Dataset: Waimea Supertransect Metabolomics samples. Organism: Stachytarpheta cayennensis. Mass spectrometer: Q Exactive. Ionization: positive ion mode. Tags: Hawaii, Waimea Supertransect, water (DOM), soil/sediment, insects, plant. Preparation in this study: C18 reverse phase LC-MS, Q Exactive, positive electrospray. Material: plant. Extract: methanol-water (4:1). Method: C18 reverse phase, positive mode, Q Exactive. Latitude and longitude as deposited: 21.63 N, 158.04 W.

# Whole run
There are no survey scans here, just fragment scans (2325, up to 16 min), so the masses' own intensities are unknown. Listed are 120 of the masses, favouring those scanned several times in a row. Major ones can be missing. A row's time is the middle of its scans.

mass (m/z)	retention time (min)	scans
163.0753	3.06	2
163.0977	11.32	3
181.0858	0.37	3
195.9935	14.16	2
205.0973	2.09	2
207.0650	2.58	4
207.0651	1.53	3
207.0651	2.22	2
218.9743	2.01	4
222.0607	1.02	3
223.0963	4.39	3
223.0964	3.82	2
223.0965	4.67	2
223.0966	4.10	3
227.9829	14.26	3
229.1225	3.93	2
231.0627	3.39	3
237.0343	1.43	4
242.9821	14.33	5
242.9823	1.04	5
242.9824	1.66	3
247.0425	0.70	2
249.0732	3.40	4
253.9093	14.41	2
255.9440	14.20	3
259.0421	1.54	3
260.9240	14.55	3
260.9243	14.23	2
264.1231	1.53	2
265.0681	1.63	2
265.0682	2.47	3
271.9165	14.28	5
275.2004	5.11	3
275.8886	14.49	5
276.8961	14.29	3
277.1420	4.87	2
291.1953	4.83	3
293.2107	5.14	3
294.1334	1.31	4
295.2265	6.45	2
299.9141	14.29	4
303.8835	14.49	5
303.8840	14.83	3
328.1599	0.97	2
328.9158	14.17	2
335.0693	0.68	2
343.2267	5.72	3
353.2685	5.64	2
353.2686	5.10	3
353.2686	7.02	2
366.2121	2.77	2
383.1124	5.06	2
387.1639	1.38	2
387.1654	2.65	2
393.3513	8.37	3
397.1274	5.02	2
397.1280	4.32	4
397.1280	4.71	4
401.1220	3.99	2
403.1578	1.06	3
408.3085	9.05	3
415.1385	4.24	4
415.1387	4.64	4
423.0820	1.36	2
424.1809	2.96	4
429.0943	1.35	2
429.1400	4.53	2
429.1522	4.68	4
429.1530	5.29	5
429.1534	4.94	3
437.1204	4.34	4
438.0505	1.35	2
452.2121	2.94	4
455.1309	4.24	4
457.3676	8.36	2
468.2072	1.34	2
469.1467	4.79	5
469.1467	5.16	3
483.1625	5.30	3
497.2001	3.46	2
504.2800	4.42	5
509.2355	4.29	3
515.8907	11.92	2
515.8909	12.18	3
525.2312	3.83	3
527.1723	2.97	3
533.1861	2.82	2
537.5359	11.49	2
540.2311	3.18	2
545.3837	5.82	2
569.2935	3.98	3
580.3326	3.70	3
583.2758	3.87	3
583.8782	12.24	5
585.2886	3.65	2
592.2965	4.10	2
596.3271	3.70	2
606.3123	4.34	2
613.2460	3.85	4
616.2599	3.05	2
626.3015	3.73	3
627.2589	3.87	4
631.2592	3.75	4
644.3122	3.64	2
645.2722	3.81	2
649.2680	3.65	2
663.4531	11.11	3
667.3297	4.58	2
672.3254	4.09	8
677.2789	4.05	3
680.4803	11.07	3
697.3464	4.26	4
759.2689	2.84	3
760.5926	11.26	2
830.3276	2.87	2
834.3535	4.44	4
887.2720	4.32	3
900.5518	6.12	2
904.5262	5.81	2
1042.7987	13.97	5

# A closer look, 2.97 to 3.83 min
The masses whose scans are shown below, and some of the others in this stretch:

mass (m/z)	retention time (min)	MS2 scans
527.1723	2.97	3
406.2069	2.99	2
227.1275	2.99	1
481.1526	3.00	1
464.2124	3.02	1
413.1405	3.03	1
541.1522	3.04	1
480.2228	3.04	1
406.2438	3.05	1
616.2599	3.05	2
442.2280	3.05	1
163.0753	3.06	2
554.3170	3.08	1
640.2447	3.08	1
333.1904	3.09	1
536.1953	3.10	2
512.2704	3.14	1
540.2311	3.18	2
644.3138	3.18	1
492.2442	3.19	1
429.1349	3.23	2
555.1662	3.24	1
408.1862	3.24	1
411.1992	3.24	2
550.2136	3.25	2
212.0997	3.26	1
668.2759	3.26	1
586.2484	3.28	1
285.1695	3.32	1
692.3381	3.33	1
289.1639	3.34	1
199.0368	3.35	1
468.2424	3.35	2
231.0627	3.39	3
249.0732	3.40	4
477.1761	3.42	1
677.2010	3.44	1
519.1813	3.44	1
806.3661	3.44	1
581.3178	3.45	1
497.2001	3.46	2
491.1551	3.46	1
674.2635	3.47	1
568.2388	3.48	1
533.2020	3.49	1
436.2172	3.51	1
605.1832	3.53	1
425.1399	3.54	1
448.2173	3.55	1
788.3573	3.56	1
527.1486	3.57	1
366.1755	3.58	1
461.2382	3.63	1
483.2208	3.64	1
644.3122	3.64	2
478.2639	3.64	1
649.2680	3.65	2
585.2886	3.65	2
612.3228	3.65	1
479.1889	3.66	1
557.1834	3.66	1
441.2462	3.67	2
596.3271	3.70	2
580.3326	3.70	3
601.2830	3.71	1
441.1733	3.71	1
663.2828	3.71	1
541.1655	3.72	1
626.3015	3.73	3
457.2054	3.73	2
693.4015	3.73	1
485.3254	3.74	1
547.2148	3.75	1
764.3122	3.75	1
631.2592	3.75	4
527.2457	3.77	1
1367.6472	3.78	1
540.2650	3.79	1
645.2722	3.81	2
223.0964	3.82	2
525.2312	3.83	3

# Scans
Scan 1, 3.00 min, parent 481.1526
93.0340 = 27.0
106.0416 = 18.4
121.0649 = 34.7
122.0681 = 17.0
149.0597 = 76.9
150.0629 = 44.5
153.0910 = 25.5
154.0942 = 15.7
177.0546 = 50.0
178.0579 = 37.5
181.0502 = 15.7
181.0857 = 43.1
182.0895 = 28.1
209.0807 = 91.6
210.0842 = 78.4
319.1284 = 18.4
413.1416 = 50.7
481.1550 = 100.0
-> By mass alone: 121.0649 C8H9O+, 93.0340 C6H5O+.

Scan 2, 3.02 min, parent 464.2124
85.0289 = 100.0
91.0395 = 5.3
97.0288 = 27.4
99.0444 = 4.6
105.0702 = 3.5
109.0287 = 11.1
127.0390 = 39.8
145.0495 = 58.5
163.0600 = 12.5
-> Likely formula C20H30O11 ([M+NH4]+, ion C20H34NO11+). Confidence 1.00. Class: Organooxygen compounds.
Assigned peaks:
- 163.0600: C6H11O5+
- 145.0495: C6H9O4+
- 127.0390: C6H7O3+
- 109.0287: C6H5O2+
- 99.0444: C5H7O2+
- 97.0288: C5H5O2+
- 91.0395: C3H7O3+
- 85.0289: C4H5O2+
Ranked candidates for C20H30O11 [M+NH4]+:
- OCC1OC(OCC2OC(OCCc3ccccc3)C(O)C(O)C2O)C(O)C(O)C1O, p=13%
- Phenethyl sophoroside, OCC1OC(OC2C(OCCc3ccccc3)OC(CO)C(O)C2O)C(O)C(O)C1O, p=7%
- not listed, p=80%

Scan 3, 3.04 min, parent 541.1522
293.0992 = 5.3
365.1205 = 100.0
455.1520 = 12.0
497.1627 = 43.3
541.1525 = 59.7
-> Likely formula C22H30O14 ([M+Na]+, ion C22H30NaO14+). Confidence 0.97.
Assigned peaks:
- 541.1525: C22H30NaO14+ precursor
- 497.1627: C21H30NaO12+ (loss of CO2)
- 455.1520: C19H28NaO11+ (loss of C3H2O3)
- 365.1205: C16H22NaO8+
- 293.0992: C13H18NaO6+

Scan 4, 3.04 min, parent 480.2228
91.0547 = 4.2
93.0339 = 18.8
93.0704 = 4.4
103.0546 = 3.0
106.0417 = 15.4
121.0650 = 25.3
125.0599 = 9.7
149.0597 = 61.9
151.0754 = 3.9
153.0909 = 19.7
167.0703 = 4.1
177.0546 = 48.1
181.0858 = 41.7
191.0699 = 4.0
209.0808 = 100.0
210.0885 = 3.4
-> Likely formula C24H30O9 ([M+NH4]+, ion C24H34NO9+). Confidence 0.97.
Assigned peaks:
- 209.0808: C11H13O4+
- 181.0858: C10H13O3+
- 177.0546: C10H9O3+
- 167.0703: C9H11O3+
- 153.0909: C9H13O2+
- 149.0597: C9H9O2+
- 125.0599: C7H9O2+
- 121.0650: C8H9O+
- 106.0417: C7H6O+•
- 93.0704: C7H9+
- 93.0339: C6H5O+
- 91.0547: C7H7+

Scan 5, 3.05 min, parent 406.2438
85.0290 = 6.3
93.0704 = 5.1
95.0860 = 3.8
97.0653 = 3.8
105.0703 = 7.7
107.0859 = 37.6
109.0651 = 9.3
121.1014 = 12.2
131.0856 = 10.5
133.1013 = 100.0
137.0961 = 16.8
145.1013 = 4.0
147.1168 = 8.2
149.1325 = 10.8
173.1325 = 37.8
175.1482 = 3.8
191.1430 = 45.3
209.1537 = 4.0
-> Likely formula C19H32O8 ([M+NH4]+, ion C19H36NO8+). Confidence 0.98. Class: Prenol lipids.
Assigned peaks:
- 209.1537: C13H21O2+
- 191.1430: C13H19O+
- 173.1325: C13H17+
- 149.1325: C11H17+
- 147.1168: C11H15+
- 145.1013: C11H13+
- 137.0961: C9H13O+
- 133.1013: C10H13+
- 131.0856: C10H11+
- 121.1014: C9H13+
- 109.0651: C7H9O+
- 107.0859: C8H11+
- 105.0703: C8H9+
- 93.0704: C7H9+
- 85.0290: C4H5O2+

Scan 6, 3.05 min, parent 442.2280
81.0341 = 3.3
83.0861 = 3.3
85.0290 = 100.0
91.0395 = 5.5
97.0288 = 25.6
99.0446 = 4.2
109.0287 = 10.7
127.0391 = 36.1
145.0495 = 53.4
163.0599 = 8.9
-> Likely formula C18H32O11 ([M+NH4]+, ion C18H36NO11+). Confidence 0.99. Class: Fatty Acyls.
Assigned peaks:
- 163.0599: C6H11O5+
- 145.0495: C6H9O4+
- 127.0391: C6H7O3+
- 109.0287: C6H5O2+
- 99.0446: C5H7O2+
- 97.0288: C5H5O2+
- 91.0395: C3H7O3+
- 85.0290: C4H5O2+

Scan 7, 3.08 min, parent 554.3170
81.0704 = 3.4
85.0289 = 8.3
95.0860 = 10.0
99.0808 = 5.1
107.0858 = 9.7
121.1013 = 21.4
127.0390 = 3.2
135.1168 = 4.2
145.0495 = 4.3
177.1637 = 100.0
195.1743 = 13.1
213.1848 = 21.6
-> Likely formula C25H44O12 ([M+NH4]+, ion C25H48NO12+). Confidence 0.99.
Assigned peaks:
- 213.1848: C13H25O2+
- 195.1743: C13H23O+
- 177.1637: C13H21+
- 145.0495: C6H9O4+
- 135.1168: C10H15+
- 121.1013: C9H13+
- 107.0858: C8H11+
- 99.0808: C6H11O+
- 95.0860: C7H11+
- 85.0289: C4H5O2+

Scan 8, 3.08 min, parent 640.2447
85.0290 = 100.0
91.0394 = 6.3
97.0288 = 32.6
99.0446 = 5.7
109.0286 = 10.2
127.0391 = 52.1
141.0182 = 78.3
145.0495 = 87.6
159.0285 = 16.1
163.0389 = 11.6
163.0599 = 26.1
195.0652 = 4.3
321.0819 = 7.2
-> Likely formula C26H38O17 ([M+NH4]+, ion C26H42NO17+). Confidence 0.99. Class: Organooxygen compounds.
Assigned peaks:
- 321.0819: C12H17O10+
- 195.0652: C10H11O4+
- 163.0599: C6H11O5+
- 163.0389: C9H7O3+
- 159.0285: C6H7O5+
- 145.0495: C6H9O4+
- 141.0182: C6H5O4+
- 127.0391: C6H7O3+
- 109.0286: C6H5O2+
- 99.0446: C5H7O2+
- 97.0288: C5H5O2+
- 91.0394: C3H7O3+
- 85.0290: C4H5O2+

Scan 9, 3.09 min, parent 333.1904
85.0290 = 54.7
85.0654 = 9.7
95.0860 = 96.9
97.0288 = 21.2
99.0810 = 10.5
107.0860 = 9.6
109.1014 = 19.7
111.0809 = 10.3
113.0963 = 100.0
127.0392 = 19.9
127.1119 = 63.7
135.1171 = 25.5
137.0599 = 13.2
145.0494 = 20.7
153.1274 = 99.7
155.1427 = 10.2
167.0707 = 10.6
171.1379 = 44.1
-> Ion formula C16H29O7+; adduct and structure open. Confidence 1.00.
Assigned peaks:
- 171.1379: C10H19O2+
- 167.0707: C9H11O3+
- 155.1427: C10H19O+
- 153.1274: C10H17O+
- 145.0494: C6H9O4+
- 137.0599: C8H9O2+
- 135.1171: C10H15+
- 127.1119: C8H15O+
- 127.0392: C6H7O3+
- 113.0963: C7H13O+
- 111.0809: C7H11O+
- 109.1014: C8H13+
- 107.0860: C8H11+
- 99.0810: C6H11O+
- 97.0288: C5H5O2+
- 95.0860: C7H11+
- 85.0654: C5H9O+
- 85.0290: C4H5O2+

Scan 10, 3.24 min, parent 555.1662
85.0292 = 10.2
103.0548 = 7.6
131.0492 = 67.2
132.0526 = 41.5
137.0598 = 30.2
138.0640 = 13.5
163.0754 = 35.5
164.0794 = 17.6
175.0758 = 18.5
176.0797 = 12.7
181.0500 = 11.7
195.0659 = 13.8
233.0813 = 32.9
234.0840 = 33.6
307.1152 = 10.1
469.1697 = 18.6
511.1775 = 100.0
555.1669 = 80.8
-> Tentative composition C23H32NaO14+. A better scan would help confirm this. Confidence 0.69.
Assigned peaks:
- 555.1669: C23H32NaO14+ precursor
- 511.1775: C22H32NaO12+ (loss of CO2)
- 307.1152: C14H20NaO6+
- 233.0813: C13H13O4+
- 195.0659: C10H11O4+
- 181.0500: C9H9O4+
- 175.0758: C11H11O2+
- 163.0754: C10H11O2+
- 137.0598: C8H9O2+
- 131.0492: C9H7O+
- 103.0548: C8H7+
- 85.0292: C4H5O2+

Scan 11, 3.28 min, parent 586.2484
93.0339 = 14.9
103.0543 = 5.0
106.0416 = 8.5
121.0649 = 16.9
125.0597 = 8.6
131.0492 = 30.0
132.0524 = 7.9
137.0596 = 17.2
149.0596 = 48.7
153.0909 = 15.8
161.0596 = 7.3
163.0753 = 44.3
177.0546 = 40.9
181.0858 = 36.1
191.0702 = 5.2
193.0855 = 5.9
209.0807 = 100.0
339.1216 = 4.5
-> Tentatively Citrusin B, COc1cc(C(O)C(CO)Oc2c(OC)cc(C=CCO)cc2OC)ccc1OC1OC(CO)C(O)C(O)C1O or a related isomer (C27H36O13, [M+NH4]+). Confidence 0.52.
Assigned peaks:
- 209.0807: C11H13O4+
- 193.0855: C11H13O3+
- 191.0702: C11H11O3+
- 181.0858: C10H13O3+
- 177.0546: C10H9O3+
- 163.0753: C10H11O2+
- 161.0596: C10H9O2+
- 153.0909: C9H13O2+
- 149.0596: C9H9O2+
- 137.0596: C8H9O2+
- 131.0492: C9H7O+
- 125.0597: C7H9O2+
- 121.0649: C8H9O+
- 103.0543: C8H7+
- 93.0339: C6H5O+
Ranked candidates for C27H36O13 [M+NH4]+:
- Citrusin B, COc1cc(C(O)C(CO)Oc2c(OC)cc(C=CCO)cc2OC)ccc1OC1OC(CO)C(O)C(O)C1O, p=29%
- Guaiacylglycerol beta-sinapyl ether 7-O-glucoside, COc1cc(C(OC2OC(CO)C(O)C(O)C2O)C(CO)Oc2c(OC)cc(C=CCO)cc2OC)ccc1O, p=11%
- COc1cc(C(O)C(CO)Oc2c(OC)cc(C=CCOC3OC(CO)C(O)C(O)C3O)cc2OC)ccc1O, p=3%
- not listed, p=57%

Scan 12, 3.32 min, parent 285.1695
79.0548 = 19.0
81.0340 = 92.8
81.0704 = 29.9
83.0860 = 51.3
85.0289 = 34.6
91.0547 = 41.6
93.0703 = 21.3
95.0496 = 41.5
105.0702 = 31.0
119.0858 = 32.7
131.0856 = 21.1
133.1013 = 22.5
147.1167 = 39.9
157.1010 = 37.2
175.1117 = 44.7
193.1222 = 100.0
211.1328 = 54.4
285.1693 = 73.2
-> Likely formula C15H24O5 ([M+H]+, ion C15H25O5+). Confidence 0.72. Class: Fatty Acyls.
Assigned peaks:
- 285.1693: C15H25O5+ precursor
- 211.1328: C12H19O3+ (loss of C3H6O2)
- 193.1222: C12H17O2+ (loss of C3H8O3)
- 175.1117: C12H15O+
- 157.1010: C12H13+
- 147.1167: C11H15+
- 133.1013: C10H13+
- 131.0856: C10H11+
- 119.0858: C9H11+
- 105.0702: C8H9+
- 95.0496: C6H7O+
- 93.0703: C7H9+
- 91.0547: C7H7+
- 85.0289: C4H5O2+
- 83.0860: C6H11+
- 81.0704: C6H9+
- 81.0340: C5H5O+
- 79.0548: C6H7+
Ranked candidates for C15H24O5 [M+H]+:
- O=C(CCCCCCCc1ccco1)OCC(O)CO (in silico), p=11%
- CCC=CCC1C(=O)CCC1CC(=O)OCC(O)CO, p=10%
- not listed, p=79%

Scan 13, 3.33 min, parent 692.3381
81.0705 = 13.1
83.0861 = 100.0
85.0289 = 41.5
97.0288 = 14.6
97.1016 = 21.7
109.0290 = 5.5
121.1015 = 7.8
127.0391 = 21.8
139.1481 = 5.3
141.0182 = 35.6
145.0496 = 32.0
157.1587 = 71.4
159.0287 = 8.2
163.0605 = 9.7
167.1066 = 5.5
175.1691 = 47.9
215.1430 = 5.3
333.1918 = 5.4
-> By mass alone: 163.0605 C6H11O5+, 159.0287 C6H7O5+, 157.1587 C10H21O+, 145.0496 C6H9O4+, 141.0182 C6H5O4+, 139.1481 C10H19+, 127.0391 C6H7O3+, 121.1015 C9H13+, 97.1016 C7H13+, 97.0288 C5H5O2+, 85.0289 C4H5O2+, 83.0861 C6H11+.

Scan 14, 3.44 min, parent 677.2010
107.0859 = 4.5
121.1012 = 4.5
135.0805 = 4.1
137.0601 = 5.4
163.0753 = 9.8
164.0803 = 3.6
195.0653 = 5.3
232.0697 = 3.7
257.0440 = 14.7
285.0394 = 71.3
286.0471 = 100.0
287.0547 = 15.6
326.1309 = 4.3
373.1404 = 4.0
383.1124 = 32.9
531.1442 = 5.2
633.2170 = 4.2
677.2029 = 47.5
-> Ranked ion formulas (unconfirmed): C39H33O11+ 0.62; C31H37N2O13S+ 0.15. If right, neutral C39H32O11, [M+H]+. If C39H33O11+: fragment formulas: 531.1442 C33H23O7+, 383.1124 C21H19O7+, 287.0547 C15H11O6+, 285.0394 C15H9O6+, 257.0440 C14H9O5+, 195.0653 C10H11O4+, 163.0753 C10H11O2+, 137.0601 C8H9O2+, 135.0805 C9H11O+, 121.1012 C9H13+, 107.0859 C8H11+.

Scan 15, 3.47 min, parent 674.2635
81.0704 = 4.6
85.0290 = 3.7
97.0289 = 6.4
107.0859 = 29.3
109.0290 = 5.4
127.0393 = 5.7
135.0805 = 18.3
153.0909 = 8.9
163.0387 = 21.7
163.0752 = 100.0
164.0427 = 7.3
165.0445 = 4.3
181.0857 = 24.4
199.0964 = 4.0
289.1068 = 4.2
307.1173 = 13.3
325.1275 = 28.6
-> By mass alone: 135.0805 C9H11O+, 127.0393 C6H7O3+, 109.0290 C6H5O2+, 107.0859 C8H11+, 97.0289 C5H5O2+. Ranked ion formulas (unconfirmed): C30H44NO16+ 0.14.

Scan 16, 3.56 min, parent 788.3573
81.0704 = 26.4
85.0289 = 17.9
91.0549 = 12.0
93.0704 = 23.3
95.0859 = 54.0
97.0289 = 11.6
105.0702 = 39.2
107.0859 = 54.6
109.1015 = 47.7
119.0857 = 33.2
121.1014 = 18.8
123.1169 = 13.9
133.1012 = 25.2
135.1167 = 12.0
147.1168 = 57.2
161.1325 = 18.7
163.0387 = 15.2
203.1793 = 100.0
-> By mass alone: 161.1325 C12H17+, 147.1168 C11H15+, 135.1167 C10H15+, 133.1012 C10H13+, 123.1169 C9H15+, 121.1014 C9H13+, 119.0857 C9H11+, 109.1015 C8H13+, 107.0859 C8H11+, 105.0702 C8H9+, 97.0289 C5H5O2+, 95.0859 C7H11+, 93.0704 C7H9+, 85.0289 C4H5O2+, 81.0704 C6H9+.

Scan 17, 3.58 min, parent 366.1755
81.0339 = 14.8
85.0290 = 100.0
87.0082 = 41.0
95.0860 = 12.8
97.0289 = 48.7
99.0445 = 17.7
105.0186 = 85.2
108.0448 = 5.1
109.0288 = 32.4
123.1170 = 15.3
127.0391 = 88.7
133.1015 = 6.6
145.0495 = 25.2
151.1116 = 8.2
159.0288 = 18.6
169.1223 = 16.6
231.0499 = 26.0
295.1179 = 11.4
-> Tentatively CCC=CCCOC1OC(COC(=O)CC(=O)O)C(O)C(O)C1O or a related isomer (C15H24O9, [M+NH4]+). Confidence 0.51.
Assigned peaks:
- 295.1179: C15H19O6+
- 169.1223: C10H17O2+
- 159.0288: C6H7O5+
- 151.1116: C10H15O+
- 145.0495: C6H9O4+
- 133.1015: C10H13+
- 127.0391: C6H7O3+
- 123.1170: C9H15+
- 109.0288: C6H5O2+
- 105.0186: C3H5O4+
- 99.0445: C5H7O2+
- 97.0289: C5H5O2+
- 95.0860: C7H11+
- 87.0082: C3H3O3+
- 85.0290: C4H5O2+
- 81.0339: C5H5O+
Ranked candidates for C15H24O9 [M+NH4]+:
- CCC=CCCOC1OC(COC(=O)CC(=O)O)C(O)C(O)C1O, p=43%
- not listed, p=57%

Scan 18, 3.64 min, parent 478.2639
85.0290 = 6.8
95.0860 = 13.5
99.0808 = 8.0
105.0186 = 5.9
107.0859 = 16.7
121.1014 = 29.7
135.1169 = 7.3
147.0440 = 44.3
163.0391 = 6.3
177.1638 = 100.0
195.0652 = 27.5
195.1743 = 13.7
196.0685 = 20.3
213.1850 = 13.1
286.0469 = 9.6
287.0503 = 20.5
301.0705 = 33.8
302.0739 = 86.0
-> Likely formula C22H36O10 ([M+NH4]+, ion C22H40NO10+). A better scan would help confirm this. Confidence 0.92.
Assigned peaks:
- 213.1850: C13H25O2+
- 195.1743: C13H23O+
- 195.0652: C10H11O4+
- 177.1638: C13H21+
- 163.0391: C9H7O3+
- 147.0440: C9H7O2+
- 135.1169: C10H15+
- 121.1014: C9H13+
- 107.0859: C8H11+
- 105.0186: C3H5O4+
- 99.0808: C6H11O+
- 95.0860: C7H11+
- 85.0290: C4H5O2+

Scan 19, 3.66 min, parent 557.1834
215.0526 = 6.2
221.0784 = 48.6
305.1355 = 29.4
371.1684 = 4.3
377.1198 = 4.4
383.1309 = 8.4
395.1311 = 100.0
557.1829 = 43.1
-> Likely formula C23H34O14 ([M+Na]+, ion C23H34NaO14+). Confidence 0.99. Class: Prenol lipids.
Assigned peaks:
- 557.1829: C23H34NaO14+ precursor
- 395.1311: C17H24NaO9+
- 383.1309: C16H24NaO9+
- 371.1684: C16H28NaO8+
- 305.1355: C15H22NaO5+
- 221.0784: C10H14NaO4+
- 215.0526: C7H12NaO6+

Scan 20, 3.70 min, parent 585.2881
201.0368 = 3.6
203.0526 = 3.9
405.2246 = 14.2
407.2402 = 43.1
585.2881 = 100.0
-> Likely formula C27H46O12 ([M+Na]+, ion C27H46NaO12+). Confidence 0.99. Class: Prenol lipids.
Assigned peaks:
- 585.2881: C27H46NaO12+ precursor
- 407.2402: C21H36NaO6+
- 405.2246: C21H34NaO6+
- 203.0526: C6H12NaO6+
- 201.0368: C6H10NaO6+

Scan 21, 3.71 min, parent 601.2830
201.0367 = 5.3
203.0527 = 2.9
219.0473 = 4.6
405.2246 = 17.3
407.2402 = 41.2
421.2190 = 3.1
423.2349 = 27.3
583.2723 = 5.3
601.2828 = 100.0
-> Likely formula C27H46O13 ([M+Na]+, ion C27H46NaO13+). Confidence 0.98.
Assigned peaks:
- 601.2828: C27H46NaO13+ precursor
- 583.2723: C27H44NaO12+ (loss of H2O)
- 423.2349: C21H36NaO7+
- 421.2190: C21H34NaO7+
- 407.2402: C21H36NaO6+
- 405.2246: C21H34NaO6+
- 219.0473: C6H12NaO7+
- 203.0527: C6H12NaO6+
- 201.0367: C6H10NaO6+

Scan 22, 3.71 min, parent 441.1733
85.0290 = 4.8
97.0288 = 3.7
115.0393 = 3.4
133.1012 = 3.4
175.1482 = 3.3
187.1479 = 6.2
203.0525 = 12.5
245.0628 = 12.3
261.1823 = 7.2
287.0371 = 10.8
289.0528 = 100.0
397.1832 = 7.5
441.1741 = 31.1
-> Likely formula C19H30O10 ([M+Na]+, ion C19H30NaO10+). Confidence 0.94.
Assigned peaks:
- 441.1741: C19H30NaO10+ precursor
- 397.1832: C18H30NaO8+ (loss of CO2)
- 289.0528: C9H14NaO9+
- 287.0371: C9H12NaO9+
- 261.1823: C15H26NaO2+
- 245.0628: C8H14NaO7+
- 203.0525: C6H12NaO6+
- 187.1479: C14H19+
- 85.0290: C4H5O2+
Ranked candidates for C19H30O10 [M+Na]+:
- CC(C)C1=CC(OC2OC(COC(=O)CC(=O)O)C(O)C(O)C2O)C(C)(O)CC1, p=13%
- C=CC(C)(CCC=C(C)CO)OC1OC(COC(=O)CC(=O)O)C(O)C(O)C1O (in silico), p=3%
- not listed, p=84%

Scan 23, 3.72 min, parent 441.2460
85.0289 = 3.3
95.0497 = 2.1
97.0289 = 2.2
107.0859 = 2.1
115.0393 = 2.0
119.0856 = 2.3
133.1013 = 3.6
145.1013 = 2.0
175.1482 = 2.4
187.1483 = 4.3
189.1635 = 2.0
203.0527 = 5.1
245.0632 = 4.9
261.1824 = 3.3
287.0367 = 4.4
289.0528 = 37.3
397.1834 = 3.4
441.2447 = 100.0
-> Ion formula C21H38NaO8+; adduct and structure open. A better scan would help confirm this.

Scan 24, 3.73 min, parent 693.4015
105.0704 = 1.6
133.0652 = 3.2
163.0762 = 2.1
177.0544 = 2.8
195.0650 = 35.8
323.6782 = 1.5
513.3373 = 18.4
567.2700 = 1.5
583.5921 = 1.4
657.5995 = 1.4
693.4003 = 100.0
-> Likely formula C32H62O14 ([M+Na]+, ion C32H62NaO14+). Another ion of the same compound would help confirm this. Confidence 0.84.
Assigned peaks:
- 693.4003: C32H62NaO14+ precursor
- 195.0650: C10H11O4+
- 177.0544: C10H9O3+
- 163.0762: C10H11O2+
- 133.0652: C9H9O+
- 105.0704: C8H9+

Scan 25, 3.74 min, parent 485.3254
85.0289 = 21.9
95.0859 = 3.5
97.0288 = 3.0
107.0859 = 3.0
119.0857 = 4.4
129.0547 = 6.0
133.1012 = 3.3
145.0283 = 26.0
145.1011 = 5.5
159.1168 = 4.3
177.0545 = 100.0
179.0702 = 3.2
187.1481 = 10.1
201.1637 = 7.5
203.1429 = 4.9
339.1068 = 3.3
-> Ion formula C30H45O5+; adduct and structure open. A better scan would help confirm this. Confidence 0.97.
Assigned peaks:
- 203.1429: C14H19O+
- 201.1637: C15H21+
- 187.1481: C14H19+
- 177.0545: C10H9O3+
- 159.1168: C12H15+
- 145.1011: C11H13+
- 145.0283: C9H5O2+
- 129.0547: C6H9O3+
- 119.0857: C9H11+
- 85.0289: C4H5O2+

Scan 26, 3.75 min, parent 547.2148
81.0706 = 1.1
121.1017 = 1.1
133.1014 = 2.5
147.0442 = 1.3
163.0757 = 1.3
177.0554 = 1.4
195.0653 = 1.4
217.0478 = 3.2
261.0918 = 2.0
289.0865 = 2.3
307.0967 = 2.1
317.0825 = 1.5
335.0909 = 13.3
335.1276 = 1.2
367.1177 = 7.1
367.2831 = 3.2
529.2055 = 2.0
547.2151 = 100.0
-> Ion formula C26H36NaO11+; adduct and structure open. A better scan would help confirm this.

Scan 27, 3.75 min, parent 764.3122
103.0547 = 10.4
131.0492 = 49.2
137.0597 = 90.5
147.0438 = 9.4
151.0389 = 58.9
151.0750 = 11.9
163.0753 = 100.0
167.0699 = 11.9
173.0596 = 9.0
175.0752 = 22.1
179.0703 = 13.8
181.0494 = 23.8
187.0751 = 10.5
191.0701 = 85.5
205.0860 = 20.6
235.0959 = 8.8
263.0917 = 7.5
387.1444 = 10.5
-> Likely formula C37H46O16 ([M+NH4]+, ion C37H50NO16+). Confidence 0.99. Class: Lignan glycosides.
Assigned peaks:
- 387.1444: C21H23O7+
- 263.0917: C14H15O5+
- 235.0959: C13H15O4+
- 205.0860: C12H13O3+
- 191.0701: C11H11O3+
- 187.0751: C12H11O2+
- 181.0494: C9H9O4+
- 179.0703: C10H11O3+
- 175.0752: C11H11O2+
- 173.0596: C11H9O2+
- 167.0699: C9H11O3+
- 163.0753: C10H11O2+
- 151.0750: C9H11O2+
- 151.0389: C8H7O3+
- 147.0438: C9H7O2+
- 137.0597: C8H9O2+
- 131.0492: C9H7O+
- 103.0547: C8H7+

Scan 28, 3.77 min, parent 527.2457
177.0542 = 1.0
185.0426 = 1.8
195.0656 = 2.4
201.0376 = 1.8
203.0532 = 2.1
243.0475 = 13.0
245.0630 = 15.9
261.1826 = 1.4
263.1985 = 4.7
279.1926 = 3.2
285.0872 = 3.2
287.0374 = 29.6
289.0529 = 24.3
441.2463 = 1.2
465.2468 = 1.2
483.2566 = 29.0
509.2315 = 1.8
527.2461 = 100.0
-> Likely formula C24H40O11 ([M+Na]+, ion C24H40NaO11+). Confidence 0.86.
Assigned peaks:
- 527.2461: C24H40NaO11+ precursor
- 483.2566: C23H40NaO9+ (loss of CO2)
- 465.2468: C23H38NaO8+ (loss of CH2O3)
- 441.2463: C21H38NaO8+ (loss of C3H2O3)
- 289.0529: C9H14NaO9+
- 287.0374: C9H12NaO9+
- 279.1926: C15H28NaO3+
- 263.1985: C15H28NaO2+
- 261.1826: C15H26NaO2+
- 245.0630: C8H14NaO7+
- 243.0475: C8H12NaO7+
- 203.0532: C6H12NaO6+
- 201.0376: C6H10NaO6+
- 195.0656: C10H11O4+
- 185.0426: C6H10NaO5+

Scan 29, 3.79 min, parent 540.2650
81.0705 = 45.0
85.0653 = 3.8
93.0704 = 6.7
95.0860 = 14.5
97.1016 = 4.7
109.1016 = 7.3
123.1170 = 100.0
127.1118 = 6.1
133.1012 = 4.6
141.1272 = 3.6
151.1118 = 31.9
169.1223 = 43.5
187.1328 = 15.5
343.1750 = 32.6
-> Likely formula C23H38O13 ([M+NH4]+, ion C23H42NO13+). Confidence 0.95.
Assigned peaks:
- 343.1750: C17H27O7+
- 187.1328: C10H19O3+
- 169.1223: C10H17O2+
- 151.1118: C10H15O+
- 133.1012: C10H13+
- 127.1118: C8H15O+
- 123.1170: C9H15+
- 109.1016: C8H13+
- 97.1016: C7H13+
- 95.0860: C7H11+
- 93.0704: C7H9+
- 81.0705: C6H9+

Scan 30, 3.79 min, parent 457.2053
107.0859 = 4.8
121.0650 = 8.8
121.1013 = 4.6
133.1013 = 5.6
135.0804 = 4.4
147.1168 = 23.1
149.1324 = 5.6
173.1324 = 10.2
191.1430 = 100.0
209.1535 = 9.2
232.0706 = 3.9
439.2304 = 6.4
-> Likely formula C22H32O10 ([M+H]+, ion C22H33O10+). Confidence 0.93.
Assigned peaks:
- 209.1535: C13H21O2+
- 191.1430: C13H19O+
- 173.1324: C13H17+
- 149.1324: C11H17+
- 147.1168: C11H15+
- 135.0804: C9H11O+
- 133.1013: C10H13+
- 121.1013: C9H13+
- 121.0650: C8H9O+
- 107.0859: C8H11+
Ranked candidates for C22H32O10 [M+H]+:
- CC1=CC(=O)CC(C)(C)C1C=CC(C)OC1OC(COC(=O)CC(=O)O)C(O)C(O)C1O (in silico), p=17%
- not listed, p=83%

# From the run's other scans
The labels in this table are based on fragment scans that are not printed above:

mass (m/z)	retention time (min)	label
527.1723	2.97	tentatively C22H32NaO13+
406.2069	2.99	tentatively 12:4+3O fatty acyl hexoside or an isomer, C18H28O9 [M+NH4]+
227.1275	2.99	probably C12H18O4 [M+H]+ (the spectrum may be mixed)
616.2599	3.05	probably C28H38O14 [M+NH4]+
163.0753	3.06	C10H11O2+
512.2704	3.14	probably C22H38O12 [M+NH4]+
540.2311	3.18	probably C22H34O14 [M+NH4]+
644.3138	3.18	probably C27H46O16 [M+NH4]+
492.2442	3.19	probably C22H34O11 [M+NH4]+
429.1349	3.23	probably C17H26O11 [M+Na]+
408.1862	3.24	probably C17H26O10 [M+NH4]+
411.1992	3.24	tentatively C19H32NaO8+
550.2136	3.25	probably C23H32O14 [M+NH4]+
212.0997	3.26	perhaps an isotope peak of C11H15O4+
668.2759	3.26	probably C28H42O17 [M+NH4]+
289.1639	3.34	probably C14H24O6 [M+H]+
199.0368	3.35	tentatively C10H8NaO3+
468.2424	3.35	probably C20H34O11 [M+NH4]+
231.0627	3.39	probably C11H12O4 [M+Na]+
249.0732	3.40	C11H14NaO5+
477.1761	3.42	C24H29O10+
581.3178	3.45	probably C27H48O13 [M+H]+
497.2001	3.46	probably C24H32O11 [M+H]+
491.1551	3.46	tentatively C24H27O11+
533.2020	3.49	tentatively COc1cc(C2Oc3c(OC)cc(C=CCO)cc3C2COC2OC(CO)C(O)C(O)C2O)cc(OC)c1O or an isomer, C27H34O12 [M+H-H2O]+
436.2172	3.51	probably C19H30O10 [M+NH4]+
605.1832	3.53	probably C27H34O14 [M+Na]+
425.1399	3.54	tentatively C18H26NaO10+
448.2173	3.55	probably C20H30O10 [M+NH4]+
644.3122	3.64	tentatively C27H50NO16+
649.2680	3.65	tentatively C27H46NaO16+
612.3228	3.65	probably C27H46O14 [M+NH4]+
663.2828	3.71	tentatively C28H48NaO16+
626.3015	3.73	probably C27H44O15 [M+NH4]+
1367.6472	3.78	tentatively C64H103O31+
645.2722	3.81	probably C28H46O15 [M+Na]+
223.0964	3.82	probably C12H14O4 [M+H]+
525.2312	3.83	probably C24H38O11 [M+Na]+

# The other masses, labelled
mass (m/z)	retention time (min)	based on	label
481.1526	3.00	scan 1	unassigned
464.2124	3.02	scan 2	probably C20H30O11 [M+NH4]+
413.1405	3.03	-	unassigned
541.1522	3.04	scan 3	probably C22H30O14 [M+Na]+
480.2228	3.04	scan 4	probably C24H30O9 [M+NH4]+
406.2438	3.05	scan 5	probably C19H32O8 [M+NH4]+
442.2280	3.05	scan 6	probably C18H32O11 [M+NH4]+
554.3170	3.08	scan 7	probably C25H44O12 [M+NH4]+
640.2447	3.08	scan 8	probably C26H38O17 [M+NH4]+
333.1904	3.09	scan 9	C16H29O7+
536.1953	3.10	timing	probably [M+NH4]+ of the molecule that gives 541.1522 (C22H30O14)
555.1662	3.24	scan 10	tentatively C23H32NaO14+
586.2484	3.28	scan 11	tentatively Citrusin B or an isomer, C27H36O13 [M+NH4]+
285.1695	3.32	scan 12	probably C15H24O5 [M+H]+
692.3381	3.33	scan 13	unassigned
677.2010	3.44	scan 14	unassigned
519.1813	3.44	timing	probably [M+Na]+ of the molecule that gives 497.2001 (C24H32O11)
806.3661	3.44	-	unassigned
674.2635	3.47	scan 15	unassigned
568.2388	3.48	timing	probably [M+NH4]+ of the molecule that gives 533.2020 (C27H34O12)
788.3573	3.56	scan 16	unassigned
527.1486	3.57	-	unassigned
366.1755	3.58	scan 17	tentatively CCC=CCCOC1OC(COC(=O)CC(=O)O)C(O)C(O)C1O or an isomer, C15H24O9 [M+NH4]+
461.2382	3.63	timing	probably [M+H]+ of the molecule that gives 478.2639 (C22H36O10)
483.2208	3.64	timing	probably [M+Na]+ of the molecule that gives 478.2639 (C22H36O10)
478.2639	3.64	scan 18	probably C22H36O10 [M+NH4]+
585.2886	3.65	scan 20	probably C27H46O12 [M+Na]+
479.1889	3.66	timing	probably [M+Na]+ of the molecule that gives 457.2054 (C22H32O10)
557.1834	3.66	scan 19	probably C23H34O14 [M+Na]+
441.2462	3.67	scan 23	probably C21H38NaO8+
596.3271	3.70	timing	probably [M+NH4]+ of the molecule that gives 601.2830 (C27H46O13)
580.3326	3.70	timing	probably [M+NH4]+ of the molecule that gives 585.2886 (C27H46O12)
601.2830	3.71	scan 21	probably C27H46O13 [M+Na]+
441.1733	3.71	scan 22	probably C19H30O10 [M+Na]+
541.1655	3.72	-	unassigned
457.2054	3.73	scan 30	probably C22H32O10 [M+H]+
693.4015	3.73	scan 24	probably C32H62O14 [M+Na]+
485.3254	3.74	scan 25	probably C30H45O5+
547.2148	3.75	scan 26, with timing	probably C26H36NaO11+, though it may just be [M+2Na-H]+ of the molecule that gives 525.2312 (C24H38O11)
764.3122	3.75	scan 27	probably C37H46O16 [M+NH4]+
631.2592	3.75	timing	probably [M+Na]+ of the molecule that gives 626.3015 (C27H44O15)
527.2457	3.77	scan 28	probably C24H40O11 [M+Na]+
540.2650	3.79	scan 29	probably C23H38O13 [M+NH4]+

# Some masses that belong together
- At 3.04 min, 2 masses probably come from one molecule, C22H30O14: 541.1522 [M+Na]+ and 536.1953 [M+NH4]+.
- At 3.46 min, 2 masses probably come from one molecule, C24H32O11: 497.2001 [M+H]+ and 519.1813 [M+Na]+.
- At 3.49 min, 2 masses probably come from one molecule, tentatively COc1cc(C2Oc3c(OC)cc(C=CCO)cc3C2COC2OC(CO)C(O)C(O)C2O)cc(OC)c1O or an isomer (C27H34O12): 533.2020 [M+H-H2O]+ and 568.2388 [M+NH4]+.
- At 3.64 min, 3 masses probably come from one molecule, C22H36O10: 478.2639 [M+NH4]+, 461.2382 [M+H]+ and 483.2208 [M+Na]+.
- At 3.65 min, 2 masses probably come from one molecule, C27H46O12: 585.2886 [M+Na]+ and 580.3326 [M+NH4]+.
- At 3.71 min, 2 masses probably come from one molecule, C27H46O13: 601.2830 [M+Na]+ and 596.3271 [M+NH4]+.
- At 3.73 min, 2 masses probably come from one molecule, C27H44O15: 626.3015 [M+NH4]+ and 631.2592 [M+Na]+.
- At 3.73 min, 2 masses probably come from one molecule, C22H32O10: 457.2054 [M+H]+ and 479.1889 [M+Na]+.